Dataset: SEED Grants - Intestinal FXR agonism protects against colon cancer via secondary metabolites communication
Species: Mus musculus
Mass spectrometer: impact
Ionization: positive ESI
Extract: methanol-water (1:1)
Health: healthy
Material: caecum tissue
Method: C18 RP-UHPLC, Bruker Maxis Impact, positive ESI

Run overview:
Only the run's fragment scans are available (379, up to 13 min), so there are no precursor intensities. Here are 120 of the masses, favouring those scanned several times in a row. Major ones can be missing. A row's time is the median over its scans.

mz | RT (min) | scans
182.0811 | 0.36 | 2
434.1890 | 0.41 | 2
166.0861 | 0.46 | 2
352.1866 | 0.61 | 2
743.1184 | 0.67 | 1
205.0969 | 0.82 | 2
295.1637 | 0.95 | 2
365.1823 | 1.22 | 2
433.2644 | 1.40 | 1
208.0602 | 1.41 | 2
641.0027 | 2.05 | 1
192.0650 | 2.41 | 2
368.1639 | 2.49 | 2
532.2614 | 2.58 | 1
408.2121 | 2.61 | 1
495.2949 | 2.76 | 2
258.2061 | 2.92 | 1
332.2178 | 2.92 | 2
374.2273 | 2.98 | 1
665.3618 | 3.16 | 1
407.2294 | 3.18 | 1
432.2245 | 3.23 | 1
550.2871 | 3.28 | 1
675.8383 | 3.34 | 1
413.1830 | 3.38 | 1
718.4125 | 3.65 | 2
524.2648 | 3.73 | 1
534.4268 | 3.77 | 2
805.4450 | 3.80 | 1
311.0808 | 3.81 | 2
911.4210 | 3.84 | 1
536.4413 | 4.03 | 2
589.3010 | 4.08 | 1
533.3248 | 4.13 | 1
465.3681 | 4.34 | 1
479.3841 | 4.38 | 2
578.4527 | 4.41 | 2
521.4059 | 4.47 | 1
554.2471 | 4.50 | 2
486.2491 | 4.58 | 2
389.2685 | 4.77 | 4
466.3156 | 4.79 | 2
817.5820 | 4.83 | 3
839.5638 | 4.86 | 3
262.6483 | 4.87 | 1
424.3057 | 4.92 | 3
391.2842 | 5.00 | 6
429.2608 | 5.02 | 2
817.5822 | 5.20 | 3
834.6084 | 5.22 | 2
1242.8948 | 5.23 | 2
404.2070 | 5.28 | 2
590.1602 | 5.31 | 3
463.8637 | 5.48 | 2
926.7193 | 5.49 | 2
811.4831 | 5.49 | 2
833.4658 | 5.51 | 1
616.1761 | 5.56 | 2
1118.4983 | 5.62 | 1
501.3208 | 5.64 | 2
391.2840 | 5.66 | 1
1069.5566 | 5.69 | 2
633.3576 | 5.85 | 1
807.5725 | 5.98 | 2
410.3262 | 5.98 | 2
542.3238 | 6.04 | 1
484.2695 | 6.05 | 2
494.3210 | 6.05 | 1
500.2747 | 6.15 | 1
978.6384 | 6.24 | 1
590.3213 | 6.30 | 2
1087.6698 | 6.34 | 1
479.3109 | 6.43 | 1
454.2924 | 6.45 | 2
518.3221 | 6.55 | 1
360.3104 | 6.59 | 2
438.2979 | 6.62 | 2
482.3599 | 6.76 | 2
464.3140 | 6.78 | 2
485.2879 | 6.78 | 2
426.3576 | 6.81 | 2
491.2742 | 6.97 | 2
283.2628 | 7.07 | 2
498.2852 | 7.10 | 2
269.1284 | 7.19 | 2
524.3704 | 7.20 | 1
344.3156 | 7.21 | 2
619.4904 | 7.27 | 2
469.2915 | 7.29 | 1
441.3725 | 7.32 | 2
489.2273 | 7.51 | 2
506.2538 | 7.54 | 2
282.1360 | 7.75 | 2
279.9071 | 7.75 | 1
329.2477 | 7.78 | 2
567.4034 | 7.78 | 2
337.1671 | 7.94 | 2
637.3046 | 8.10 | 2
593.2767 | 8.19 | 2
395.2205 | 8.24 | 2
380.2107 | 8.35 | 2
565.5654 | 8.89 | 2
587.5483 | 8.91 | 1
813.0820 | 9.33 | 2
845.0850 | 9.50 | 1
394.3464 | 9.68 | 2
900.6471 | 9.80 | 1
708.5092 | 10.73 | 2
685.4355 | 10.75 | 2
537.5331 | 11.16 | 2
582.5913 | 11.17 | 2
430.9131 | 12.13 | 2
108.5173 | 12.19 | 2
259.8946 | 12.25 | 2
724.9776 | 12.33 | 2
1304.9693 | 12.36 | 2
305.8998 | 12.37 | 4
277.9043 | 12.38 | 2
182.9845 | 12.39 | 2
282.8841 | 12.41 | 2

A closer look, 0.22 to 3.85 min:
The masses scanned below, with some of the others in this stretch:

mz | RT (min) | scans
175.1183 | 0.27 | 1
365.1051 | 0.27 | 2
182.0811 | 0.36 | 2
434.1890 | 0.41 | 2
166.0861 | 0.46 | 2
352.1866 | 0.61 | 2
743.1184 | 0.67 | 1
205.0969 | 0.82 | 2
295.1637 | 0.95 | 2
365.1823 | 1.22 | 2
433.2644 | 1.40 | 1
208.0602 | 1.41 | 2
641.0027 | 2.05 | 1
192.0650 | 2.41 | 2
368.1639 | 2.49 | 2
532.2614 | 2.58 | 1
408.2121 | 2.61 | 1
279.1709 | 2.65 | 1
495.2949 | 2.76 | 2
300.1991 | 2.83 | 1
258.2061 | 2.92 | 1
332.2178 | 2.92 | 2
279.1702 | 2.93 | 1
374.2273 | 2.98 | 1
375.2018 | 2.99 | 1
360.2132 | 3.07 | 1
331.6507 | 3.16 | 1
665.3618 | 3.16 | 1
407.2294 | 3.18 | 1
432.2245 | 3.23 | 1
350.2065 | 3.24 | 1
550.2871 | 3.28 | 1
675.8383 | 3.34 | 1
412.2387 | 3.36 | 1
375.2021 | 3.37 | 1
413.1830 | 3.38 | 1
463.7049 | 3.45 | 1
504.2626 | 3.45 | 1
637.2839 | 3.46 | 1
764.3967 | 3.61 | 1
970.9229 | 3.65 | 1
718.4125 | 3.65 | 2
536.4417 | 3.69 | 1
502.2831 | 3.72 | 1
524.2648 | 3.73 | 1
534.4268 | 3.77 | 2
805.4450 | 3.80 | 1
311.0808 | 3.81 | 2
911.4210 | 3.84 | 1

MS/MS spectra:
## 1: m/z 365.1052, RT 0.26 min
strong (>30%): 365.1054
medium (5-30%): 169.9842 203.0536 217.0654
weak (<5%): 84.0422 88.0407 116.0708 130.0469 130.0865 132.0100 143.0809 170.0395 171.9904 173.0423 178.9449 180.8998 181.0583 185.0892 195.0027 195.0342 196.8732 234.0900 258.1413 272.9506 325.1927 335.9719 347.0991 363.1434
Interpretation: Best ion formula, uncertain: C12H22NaO11+. A better scan would help confirm this.

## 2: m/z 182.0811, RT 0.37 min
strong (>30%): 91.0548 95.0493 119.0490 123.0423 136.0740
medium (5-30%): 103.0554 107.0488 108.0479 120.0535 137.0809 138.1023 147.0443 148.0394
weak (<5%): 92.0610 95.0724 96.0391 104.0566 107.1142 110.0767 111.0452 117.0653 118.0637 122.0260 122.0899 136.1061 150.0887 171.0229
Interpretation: Likely Tyrosine, NC(Cc1ccc(O)cc1)C(=O)O (C9H11NO3, [M+H]+). (p = 0.85). Class: Carboxylic acids and derivatives. A better scan would help confirm this.
Ranked candidates for C9H11NO3 [M+H]+:
Tyrosine, NC(Cc1ccc(O)cc1)C(=O)O (0.85)
not listed (0.15)
Annotated peaks:
m/z 91.0548 C7H7+ benzyl/tropylium
m/z 95.0493 C6H7O+ (loss of C3H5NO2)
m/z 107.0488 C7H7O+ hydroxybenzyl
m/z 119.0490 C8H7O+ (loss of CH5NO2)
m/z 147.0443 C9H7O2+ (loss of H2O + NH3)
m/z 148.0394 C8H6NO2+

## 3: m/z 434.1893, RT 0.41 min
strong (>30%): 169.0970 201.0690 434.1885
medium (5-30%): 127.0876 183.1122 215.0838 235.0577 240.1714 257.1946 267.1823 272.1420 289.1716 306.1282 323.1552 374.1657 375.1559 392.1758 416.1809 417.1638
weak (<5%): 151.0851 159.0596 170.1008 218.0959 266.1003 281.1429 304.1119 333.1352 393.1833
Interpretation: Ion C17H32N5O4S2+, likely [M+H]+ of C17H31N5O4S2; structure open. (p = 0.83). Class: Carboxylic acids and derivatives.
Annotated peaks:
m/z 169.0970 C8H13N2O2+
m/z 183.1122 C9H15N2O2+
m/z 215.0838 C9H15N2O2S+
m/z 267.1823 C15H25NO3+•
m/z 272.1420 C12H22N3O2S+ (loss of C5H10N2O2S)
m/z 281.1429 C13H21N4OS+ (loss of C4H11NO3S)
m/z 304.1119 C15H18N3O2S+
m/z 434.1885 C17H32N5O4S2+ (precursor)

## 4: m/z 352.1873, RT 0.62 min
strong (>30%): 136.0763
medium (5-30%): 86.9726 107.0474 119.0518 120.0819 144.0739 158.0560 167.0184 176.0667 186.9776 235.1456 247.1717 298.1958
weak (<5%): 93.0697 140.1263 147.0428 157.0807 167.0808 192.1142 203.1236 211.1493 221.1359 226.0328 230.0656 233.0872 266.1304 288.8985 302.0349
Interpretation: Best ion formula, uncertain: C17H26N3O5+. A better scan would help confirm this. (p = 0.88).
Ranked candidates for C17H25N3O5 [M+H]+:
Tyr-Val-Ala, CC(NC(=O)C(NC(=O)C(N)Cc1ccc(O)cc1)C(C)C)C(=O)O (0.18)
Tyr-Ala-Val, CC(NC(=O)C(N)Cc1ccc(O)cc1)C(=O)NC(C(=O)O)C(C)C (0.06)
Tyr-Leu-Gly, CC(C)CC(NC(=O)C(N)Cc1ccc(O)cc1)C(=O)NCC(=O)O (0.03)
Ala-Tyr-Val, CC(N)C(=O)NC(Cc1ccc(O)cc1)C(=O)NC(C(=O)O)C(C)C (0.03)
not listed (0.70)
Annotated peaks:
m/z 93.0697 C7H9+
m/z 136.0763 C8H10NO+
m/z 158.0560 C5H8N3O3+ (loss of C12H18O2)
m/z 167.0808 C8H11N2O2+ (loss of C9H15NO3)
m/z 176.0667 C5H10N3O4+ (loss of C12H16O)

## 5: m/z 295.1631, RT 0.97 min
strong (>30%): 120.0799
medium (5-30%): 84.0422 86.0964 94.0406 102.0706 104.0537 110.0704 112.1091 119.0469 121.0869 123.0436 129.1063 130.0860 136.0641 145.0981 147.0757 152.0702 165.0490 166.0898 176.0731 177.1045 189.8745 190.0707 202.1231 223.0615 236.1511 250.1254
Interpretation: Small ions: 152.0702 C8H10NO2+, 147.0757 C5H11N2O3+, 130.0860 C6H12NO2+, 123.0436 C7H7O2+, 86.0964 C5H12N+.

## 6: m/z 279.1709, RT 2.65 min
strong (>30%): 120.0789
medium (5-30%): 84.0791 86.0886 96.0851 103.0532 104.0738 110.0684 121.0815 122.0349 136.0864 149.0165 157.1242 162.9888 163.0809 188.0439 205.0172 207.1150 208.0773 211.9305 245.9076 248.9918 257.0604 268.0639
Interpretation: Tentatively 2-[[(2S)-2-amino-3-phenylpropanoyl]amino]hexanoic acid, CCCCC(NC(=O)C(N)Cc1ccccc1)C(=O)O or a related isomer (C15H22N2O3, [M+H]+). (p = 0.51). Class: Carboxylic acids and derivatives. A better scan would help confirm this.
Annotated peaks:
m/z 103.0532 C8H7+ (loss of C7H16N2O3)

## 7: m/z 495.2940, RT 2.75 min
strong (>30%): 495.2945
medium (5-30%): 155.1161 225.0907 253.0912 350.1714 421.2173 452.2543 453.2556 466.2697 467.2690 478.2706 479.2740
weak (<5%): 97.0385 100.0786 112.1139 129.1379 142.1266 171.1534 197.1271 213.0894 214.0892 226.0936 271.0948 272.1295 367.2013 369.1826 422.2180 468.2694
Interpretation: Ion C28H39N4O4+, likely [M+H]+ of C28H38N4O4; structure open. (p = 0.92).
Ranked candidates for C28H38N4O4 [M+H]+:
O=C1CC2NCCCNCCCCN(CCCN1)C(=O)CCc1ccc(O)c(c1)Oc1ccc2cc1 (in silico) (0.14)
O=C1CC2NCCCNCCCCN(CCCN1)C(=O)C(Cc1ccc(O)cc1)c1cc2ccc1O (in silico) (0.03)
not listed (0.83)
Annotated peaks:
m/z 129.1379 C7H17N2+
m/z 213.0894 C12H11N3O+•
m/z 225.0907 C15H13O2+
m/z 271.0948 C14H13N3O3+•
m/z 367.2013 C22H27N2O3+ (loss of C6H12N2O)
m/z 452.2543 C26H34N3O4+ (loss of C2H5N)
m/z 466.2697 C27H36N3O4+ (loss of CH3N)
m/z 478.2706 C28H36N3O4+ (loss of NH3)
m/z 495.2945 C28H39N4O4+ (precursor)

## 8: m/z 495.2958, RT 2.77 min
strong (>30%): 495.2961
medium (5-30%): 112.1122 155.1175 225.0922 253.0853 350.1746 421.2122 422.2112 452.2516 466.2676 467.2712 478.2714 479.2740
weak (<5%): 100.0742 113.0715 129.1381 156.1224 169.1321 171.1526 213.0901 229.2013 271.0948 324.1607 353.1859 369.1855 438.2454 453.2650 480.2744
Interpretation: Ion C28H39N4O4+, likely [M+H]+ of C28H38N4O4; structure open. (p = 0.76). Class: Macrolactams.
Ranked candidates for C28H38N4O4 [M+H]+:
O=C1CC2NCCCNCCCCN(CCCN1)C(=O)CCc1ccc(O)c(c1)Oc1ccc2cc1 (in silico) (0.17)
not listed (0.83)
Annotated peaks:
m/z 112.1122 C7H14N+
m/z 113.0715 C5H9N2O+
m/z 129.1381 C7H17N2+
m/z 155.1175 C8H15N2O+
m/z 213.0901 C14H13O2+
m/z 229.2013 C11H25N4O+
m/z 253.0853 C16H13O3+
m/z 271.0948 C14H13N3O3+•
m/z 350.1746 C22H24NO3+ (loss of C6H15N3O)
m/z 353.1859 C21H25N2O3+ (loss of C7H14N2O)
m/z 369.1855 C26H25O2+
m/z 421.2122 C25H29N2O4+ (loss of C3H10N2)
m/z 466.2676 C27H36N3O4+ (loss of CH3N)
m/z 495.2961 C28H39N4O4+ (precursor)

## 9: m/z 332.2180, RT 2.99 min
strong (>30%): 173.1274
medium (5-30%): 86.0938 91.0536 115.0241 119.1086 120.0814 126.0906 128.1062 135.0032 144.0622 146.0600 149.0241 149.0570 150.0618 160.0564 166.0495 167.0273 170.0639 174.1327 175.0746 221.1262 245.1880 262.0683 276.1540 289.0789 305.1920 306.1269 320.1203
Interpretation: Best ion formula, uncertain: C15H30N3O5+. A better scan would help confirm this. (p = 0.76).
Ranked candidates for C15H29N3O5 [M+H]+:
Ser-Ile-Ile, CCC(C)C(NC(=O)C(NC(=O)C(N)CO)C(C)CC)C(=O)O (0.14)
Ser-Leu-Leu, CC(C)CC(NC(=O)C(CC(C)C)NC(=O)C(N)CO)C(=O)O (0.14)
Ser-Ile-Leu, CCC(C)C(NC(=O)C(N)CO)C(=O)NC(CC(C)C)C(=O)O (0.09)
Thr-Val-Ile, CCC(C)C(NC(=O)C(NC(=O)C(N)C(C)O)C(C)C)C(=O)O (0.05)
Thr-Val-Leu, CC(C)CC(NC(=O)C(NC(=O)C(N)C(C)O)C(C)C)C(=O)O (0.04)
not listed (0.54)
Annotated peaks:
m/z 91.0536 C7H7+
m/z 120.0814 C8H10N+
m/z 126.0906 C7H12NO+
m/z 128.1062 C7H14NO+
m/z 135.0032 C2H3N2O5+ (loss of C13H27N)
m/z 146.0600 C9H8NO+
m/z 166.0495 C8H8NO3+
m/z 173.1274 C8H17N2O2+ (loss of C7H13NO3)
m/z 175.0746 C11H11O2+
m/z 276.1540 C11H22N3O5+ (loss of C4H8)

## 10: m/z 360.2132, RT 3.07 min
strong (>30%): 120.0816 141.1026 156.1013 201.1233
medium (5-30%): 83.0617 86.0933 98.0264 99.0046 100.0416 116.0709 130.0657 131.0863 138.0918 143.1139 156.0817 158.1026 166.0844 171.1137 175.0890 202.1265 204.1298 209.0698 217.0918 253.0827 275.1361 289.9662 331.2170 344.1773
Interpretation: Small ions: 156.1013 C8H14NO2+, 116.0709 C5H10NO2+.

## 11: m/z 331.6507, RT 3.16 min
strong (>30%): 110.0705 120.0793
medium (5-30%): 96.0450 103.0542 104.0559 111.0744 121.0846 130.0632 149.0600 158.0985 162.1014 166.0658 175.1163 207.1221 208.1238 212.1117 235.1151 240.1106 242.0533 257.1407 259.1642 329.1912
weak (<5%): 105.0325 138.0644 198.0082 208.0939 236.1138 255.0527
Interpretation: Small ions: 110.0705 C5H8N3+, 103.0542 C8H7+.

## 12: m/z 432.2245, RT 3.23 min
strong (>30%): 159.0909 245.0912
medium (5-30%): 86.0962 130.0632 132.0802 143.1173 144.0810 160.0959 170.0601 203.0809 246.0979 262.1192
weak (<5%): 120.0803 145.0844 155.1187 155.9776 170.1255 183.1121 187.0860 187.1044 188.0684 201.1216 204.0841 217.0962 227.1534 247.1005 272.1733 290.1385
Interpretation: Ion C21H30N5O5+, likely [M+H]+ of C21H29N5O5; structure open. (p = 0.97). Class: Polypeptides.
Annotated peaks:
m/z 86.0962 C5H12N+
m/z 132.0802 C9H10N+
m/z 143.1173 C7H15N2O+
m/z 144.0810 C10H10N+
m/z 159.0909 C10H11N2+
m/z 170.0601 C11H8NO+
m/z 203.0809 C11H11N2O2+
m/z 245.0912 C13H13N2O3+ (loss of C8H17N3O2)
m/z 246.0979 C11H12N5O2+ (loss of C10H18O3)

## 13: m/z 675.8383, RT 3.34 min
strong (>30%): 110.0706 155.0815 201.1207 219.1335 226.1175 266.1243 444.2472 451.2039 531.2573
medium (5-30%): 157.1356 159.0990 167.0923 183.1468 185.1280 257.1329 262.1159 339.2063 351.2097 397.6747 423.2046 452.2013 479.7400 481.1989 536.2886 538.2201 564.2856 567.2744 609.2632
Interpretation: Small ions: 167.0923 C7H11N4O+, 155.0815 C7H11N2O2+, 110.0706 C5H8N3+.

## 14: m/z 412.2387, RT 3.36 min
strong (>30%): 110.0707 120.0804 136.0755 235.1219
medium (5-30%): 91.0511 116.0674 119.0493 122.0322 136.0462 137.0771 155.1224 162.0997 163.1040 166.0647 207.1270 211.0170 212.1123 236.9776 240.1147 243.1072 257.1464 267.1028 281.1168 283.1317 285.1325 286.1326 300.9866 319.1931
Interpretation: Small ions: 136.0755 C8H10NO+, 120.0804 C8H10N+, 110.0707 C5H8N3+.

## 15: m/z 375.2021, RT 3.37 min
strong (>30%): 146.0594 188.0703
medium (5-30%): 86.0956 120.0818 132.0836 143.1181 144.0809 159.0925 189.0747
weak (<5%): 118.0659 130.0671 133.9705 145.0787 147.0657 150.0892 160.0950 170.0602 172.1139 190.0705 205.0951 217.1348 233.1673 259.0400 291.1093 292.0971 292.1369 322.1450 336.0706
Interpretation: Ion C19H27N4O4+, likely [M+H]+ of C19H26N4O4; structure open. (p = 0.97).
Ranked candidates for C19H26N4O4 [M+H]+:
CC(C)CC(NC(=O)CN)C(=O)NC(Cc1c[nH]c2ccccc12)C(=O)O (0.07)
CCC(C)C(NC(=O)CN)C(=O)NC(Cc1c[nH]c2ccccc12)C(=O)O (0.04)
not listed (0.89)
Annotated peaks:
m/z 86.0956 C5H12N+
m/z 143.1181 C7H15N2O+
m/z 144.0809 C10H10N+
m/z 146.0594 C9H8NO+
m/z 188.0703 C11H10NO2+ (loss of C8H17N3O2)

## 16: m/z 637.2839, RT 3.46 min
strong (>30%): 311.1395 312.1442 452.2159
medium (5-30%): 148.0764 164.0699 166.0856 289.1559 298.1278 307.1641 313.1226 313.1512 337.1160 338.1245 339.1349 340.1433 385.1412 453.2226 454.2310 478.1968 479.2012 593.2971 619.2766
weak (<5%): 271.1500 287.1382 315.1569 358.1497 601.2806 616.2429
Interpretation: Ion C33H41N4O9+, likely [M+H]+ of C33H40N4O9; structure open. (p = 0.92).
Ranked candidates for C33H40N4O9 [M+H]+:
CC1=C(CCC(=O)O)C(=Cc2[nH]c(CC3NC(=O)C(C(O)CO)=C3C)c(C)c2CCC(=O)O)N=C1C=C1NC(=O)C(C)=C1CCO (in silico) (0.06)
Cc1c(C=O)[nH]c(Cc2[nH]c3c(c2C)C(=O)C(C(=O)O)C3c2[nH]c(CC3NC(=O)C(CO)C3C)c(C)c2CCC(=O)O)c1CCO (in silico) (0.04)
not listed (0.90)
Annotated peaks:
m/z 148.0764 C9H10NO+
m/z 164.0699 C9H10NO2+
m/z 166.0856 C9H12NO2+
m/z 271.1500 C9H23N2O7+
m/z 287.1382 C16H19N2O3+
m/z 298.1278 C14H20NO6+
m/z 307.1641 C16H23N2O4+
m/z 311.1395 C18H19N2O3+
m/z 337.1160 C16H19NO7+•
m/z 338.1245 C19H18N2O4+•
m/z 340.1433 C22H18N3O+
m/z 358.1497 C16H24NO8+
m/z 452.2159 C25H30N3O5+ (loss of C8H11NO4)
m/z 453.2226 C22H33N2O8+ (loss of C11H8N2O)
m/z 478.1968 C26H28N3O6+ (loss of C7H13NO3)
m/z 479.2012 C23H31N2O9+ (loss of C10H10N2)
m/z 593.2971 C32H41N4O7+ (loss of CO2)
m/z 619.2766 C33H39N4O8+ (loss of H2O)

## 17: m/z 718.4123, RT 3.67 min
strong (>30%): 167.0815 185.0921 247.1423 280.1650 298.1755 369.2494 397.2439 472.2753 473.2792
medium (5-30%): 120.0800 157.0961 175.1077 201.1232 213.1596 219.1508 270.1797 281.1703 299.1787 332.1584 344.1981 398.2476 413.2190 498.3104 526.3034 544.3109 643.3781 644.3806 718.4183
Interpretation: Ion C35H56N7O9+, likely [M+H]+ of C35H55N7O9; structure open. (p = 0.95). Class: Polypeptides.
Ranked candidates for C35H55N7O9 [M+H]+:
CC(C)CC(NC(=O)C(CO)NC(=O)C1CCCN1C(=O)C(Cc1ccccc1)NC(=O)C(N)C(C)C)C(=O)NC(C(=O)NCC(=O)O)C(C)C (in silico) (0.14)
not listed (0.86)
Annotated peaks:
m/z 120.0800 C8H10N+
m/z 157.0961 C7H13N2O2+
m/z 167.0815 C8H11N2O2+
m/z 175.1077 C7H15N2O3+
m/z 185.0921 C8H13N2O3+
m/z 201.1232 C9H17N2O3+
m/z 213.1596 C11H21N2O2+
m/z 247.1423 C12H17N5O+•
m/z 270.1797 C11H22N6O2+•
m/z 280.1650 C14H22N3O3+
m/z 298.1755 C14H24N3O4+
m/z 369.2494 C18H33N4O4+
m/z 472.2753 C21H38N5O7+
m/z 498.3104 C32H40N3O2+
m/z 544.3109 C28H42N5O6+ (loss of C7H14N2O3)
m/z 643.3781 C33H51N6O7+ (loss of C2H5NO2)
m/z 718.4183 C35H56N7O9+ (precursor)

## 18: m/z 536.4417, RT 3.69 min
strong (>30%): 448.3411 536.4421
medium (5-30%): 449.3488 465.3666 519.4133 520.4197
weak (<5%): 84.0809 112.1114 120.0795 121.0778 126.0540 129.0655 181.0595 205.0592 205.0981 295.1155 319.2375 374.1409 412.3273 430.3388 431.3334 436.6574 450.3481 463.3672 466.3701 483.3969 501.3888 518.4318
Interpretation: Ion C31H58N3O4+, likely [M+H]+ of C31H57N3O4; structure open. (p = 0.84).
Ranked candidates for C31H57N3O4 [M+H]+:
CC(CCC(=O)NCCCNCCCCN)C1CCC2C3C(O)C(O)C4CC(O)CCC4(C)C3CCC12C (in silico) (0.13)
Spermidine-CA, CC(CCC(=O)NCCCNCCCCN)C1CCC2C3C(O)CC4CC(O)CCC4(C)C3CC(O)C12C (in silico) (0.03)
not listed (0.84)
Annotated peaks:
m/z 84.0809 C5H10N+
m/z 112.1114 C7H14N+
m/z 181.0595 C8H9N2O3+
m/z 448.3411 C27H46NO4+ (loss of C4H12N2)
m/z 449.3488 C27H47NO4+•
m/z 465.3666 C27H49N2O4+ (loss of C4H9N)
m/z 518.4318 C31H56N3O3+ (loss of H2O)
m/z 519.4133 C31H55N2O4+ (loss of NH3)
m/z 536.4421 C31H58N3O4+ (precursor)

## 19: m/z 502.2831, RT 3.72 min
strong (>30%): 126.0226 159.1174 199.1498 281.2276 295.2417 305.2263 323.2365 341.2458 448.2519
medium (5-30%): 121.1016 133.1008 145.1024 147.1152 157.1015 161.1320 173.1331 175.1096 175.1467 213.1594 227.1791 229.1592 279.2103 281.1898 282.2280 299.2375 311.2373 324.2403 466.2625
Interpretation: Ion C25H44NO7S+, likely [M+H]+ of C25H43NO7S; structure open. (p = 0.97). Class: Steroids and steroid derivatives.
Ranked candidates for C25H43NO7S [M+H]+:
CC(CC(=O)NCCS(=O)(=O)O)C1CCC2C3C(O)C(O)C4CC(O)CCC4(C)C3CCC12C (in silico) (0.21)
CC12CCC(O)CC1CC(O)C1C2CC(O)C2(C)C(CCCC(=O)NCCS(=O)(=O)O)CCC12 (0.05)
CC(CC(=O)NCCS(=O)(=O)O)C1CCC2C3C(O)CC4CC(O)CCC4(C)C3CC(O)C12C (0.03)
not listed (0.71)
Annotated peaks:
m/z 121.1016 C9H13+
m/z 126.0226 C2H8NO3S+
m/z 133.1008 C10H13+
m/z 157.1015 C12H13+
m/z 159.1174 C12H15+
m/z 161.1320 C12H17+
m/z 173.1331 C13H17+
m/z 227.1791 C17H23+
m/z 229.1592 C16H21O+
m/z 295.2417 C22H31+
m/z 299.2375 C21H31O+
m/z 305.2263 C23H29+
m/z 311.2373 C22H31O+
m/z 323.2365 C23H31O+
m/z 341.2458 C23H33O2+
m/z 448.2519 C25H38NO4S+ (loss of 3 H2O)
m/z 466.2625 C25H40NO5S+ (loss of 2 H2O)

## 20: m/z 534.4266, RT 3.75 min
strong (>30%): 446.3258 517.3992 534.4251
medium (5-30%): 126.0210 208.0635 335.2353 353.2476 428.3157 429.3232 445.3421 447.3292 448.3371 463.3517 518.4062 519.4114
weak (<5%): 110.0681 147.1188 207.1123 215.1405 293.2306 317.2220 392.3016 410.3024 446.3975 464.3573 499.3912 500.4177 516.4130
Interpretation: Best ion formula, uncertain: C31H56N3O4+. (p = 0.85).
Annotated peaks:
m/z 207.1123 C11H15N2O2+
m/z 317.2220 C19H29N2O2+
m/z 429.3232 C27H43NO3+•
m/z 445.3421 C27H45N2O3+ (loss of C4H11NO)
m/z 446.3258 C27H44NO4+ (loss of C4H12N2)
m/z 446.3975 C29H52NO2+ (loss of C2H4N2O2)
m/z 463.3517 C27H47N2O4+ (loss of C4H9N)
m/z 517.3992 C31H53N2O4+ (loss of NH3)
m/z 518.4062 C31H54N2O4+•
m/z 534.4251 C31H56N3O4+ (precursor)

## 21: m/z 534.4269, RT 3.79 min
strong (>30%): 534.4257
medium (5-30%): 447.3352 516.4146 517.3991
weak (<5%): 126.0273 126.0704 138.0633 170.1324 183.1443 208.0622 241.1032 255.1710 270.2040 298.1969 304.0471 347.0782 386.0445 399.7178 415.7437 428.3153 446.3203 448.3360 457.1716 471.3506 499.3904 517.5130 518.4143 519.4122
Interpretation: Best ion formula, uncertain: C31H56N3O4+.

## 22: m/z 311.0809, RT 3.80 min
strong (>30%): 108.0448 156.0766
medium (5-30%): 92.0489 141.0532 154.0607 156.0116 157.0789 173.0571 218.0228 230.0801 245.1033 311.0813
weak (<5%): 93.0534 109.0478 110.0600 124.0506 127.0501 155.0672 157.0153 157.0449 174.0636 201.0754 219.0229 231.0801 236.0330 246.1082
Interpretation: Likely Sulfadimethoxine, COc1cc(NS(=O)(=O)c2ccc(N)cc2)nc(OC)n1 (C12H14N4O4S, [M+H]+). (p = 0.78). Class: Benzene and substituted derivatives.
Ranked candidates for C12H14N4O4S [M+H]+:
Sulfadimethoxine, COc1cc(NS(=O)(=O)c2ccc(N)cc2)nc(OC)n1 (0.78)
sulphamoprine, COc1cc(OC)nc(NS(=O)(=O)c2ccc(N)cc2)n1 (0.09)
Sulfadoxine, COc1ncnc(NS(=O)(=O)c2ccc(N)cc2)c1OC (0.05)
not listed (0.08)
Annotated peaks:
m/z 92.0489 C6H6N+
m/z 108.0448 C6H6NO+
m/z 127.0501 C5H7N2O2+ (loss of C7H8N2O2S)
m/z 154.0607 C6H8N3O2+ (loss of C6H7NO2S)
m/z 156.0116 C6H6NO2S+ (loss of C6H9N3O2)
m/z 156.0766 C6H10N3O2+ (loss of C6H5NO2S)
m/z 173.0571 C9H7N3O+•
m/z 218.0228 C6H8N3O4S+ (loss of C6H7N)
m/z 245.1033 C12H13N4O2+ (loss of H2O2S)
m/z 311.0813 C12H15N4O4S+ (precursor)

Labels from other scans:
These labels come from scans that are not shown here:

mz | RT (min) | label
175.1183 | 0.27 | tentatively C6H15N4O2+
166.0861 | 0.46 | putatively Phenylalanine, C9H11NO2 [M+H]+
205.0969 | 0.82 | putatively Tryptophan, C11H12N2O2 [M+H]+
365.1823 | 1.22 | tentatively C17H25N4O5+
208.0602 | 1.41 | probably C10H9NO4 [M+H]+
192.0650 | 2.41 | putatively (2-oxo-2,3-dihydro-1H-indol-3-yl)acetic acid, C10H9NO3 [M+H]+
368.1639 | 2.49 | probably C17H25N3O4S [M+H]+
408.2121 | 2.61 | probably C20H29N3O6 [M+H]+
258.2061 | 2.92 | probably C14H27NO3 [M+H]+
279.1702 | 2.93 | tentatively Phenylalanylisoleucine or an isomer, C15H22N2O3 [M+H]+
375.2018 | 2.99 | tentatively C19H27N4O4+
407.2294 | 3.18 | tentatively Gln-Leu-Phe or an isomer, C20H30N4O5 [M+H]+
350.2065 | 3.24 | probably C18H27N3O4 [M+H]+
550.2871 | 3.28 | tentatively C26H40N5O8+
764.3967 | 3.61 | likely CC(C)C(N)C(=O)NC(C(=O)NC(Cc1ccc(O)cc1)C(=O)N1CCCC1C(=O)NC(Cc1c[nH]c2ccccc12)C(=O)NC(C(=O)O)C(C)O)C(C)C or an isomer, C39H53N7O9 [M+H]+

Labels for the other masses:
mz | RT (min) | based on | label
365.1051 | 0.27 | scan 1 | tentatively C12H22NaO11+
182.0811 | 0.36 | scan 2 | likely Tyrosine, C9H11NO3 [M+H]+
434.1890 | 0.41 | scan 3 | probably C17H31N5O4S2 [M+H]+
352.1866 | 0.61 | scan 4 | tentatively C17H26N3O5+
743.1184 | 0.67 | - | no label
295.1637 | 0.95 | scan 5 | no label
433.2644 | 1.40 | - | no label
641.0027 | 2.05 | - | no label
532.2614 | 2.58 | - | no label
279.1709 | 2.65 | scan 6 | tentatively 2-[[(2S)-2-amino-3-phenylpropanoyl]amino]hexanoic acid or an isomer, C15H22N2O3 [M+H]+
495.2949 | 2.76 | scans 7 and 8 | probably C28H38N4O4 [M+H]+
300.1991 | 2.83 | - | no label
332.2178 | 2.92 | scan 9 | tentatively C15H30N3O5+
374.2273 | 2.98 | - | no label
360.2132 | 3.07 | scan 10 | no label
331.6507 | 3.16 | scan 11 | no label
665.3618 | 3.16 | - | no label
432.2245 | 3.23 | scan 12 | probably C21H29N5O5 [M+H]+
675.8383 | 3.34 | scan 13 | no label
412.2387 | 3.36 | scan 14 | no label
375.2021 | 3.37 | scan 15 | probably C19H26N4O4 [M+H]+
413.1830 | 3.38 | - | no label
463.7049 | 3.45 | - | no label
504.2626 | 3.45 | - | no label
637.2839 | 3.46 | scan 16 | probably C33H40N4O9 [M+H]+
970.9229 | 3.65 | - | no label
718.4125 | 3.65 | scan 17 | probably C35H55N7O9 [M+H]+
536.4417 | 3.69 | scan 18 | probably C31H57N3O4 [M+H]+
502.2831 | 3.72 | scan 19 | probably C25H43NO7S [M+H]+
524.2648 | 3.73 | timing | probably [M+Na]+ of the molecule that gives 502.2831 (C25H43NO7S)
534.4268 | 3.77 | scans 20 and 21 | tentatively C31H56N3O4+
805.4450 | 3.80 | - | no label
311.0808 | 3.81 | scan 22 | likely Sulfadimethoxine, C12H14N4O4S [M+H]+, often an added standard
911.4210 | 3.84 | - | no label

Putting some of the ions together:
- At 3.72 min, 2 masses probably come from one molecule, C25H43NO7S: 502.2831 [M+H]+ and 524.2648 [M+Na]+.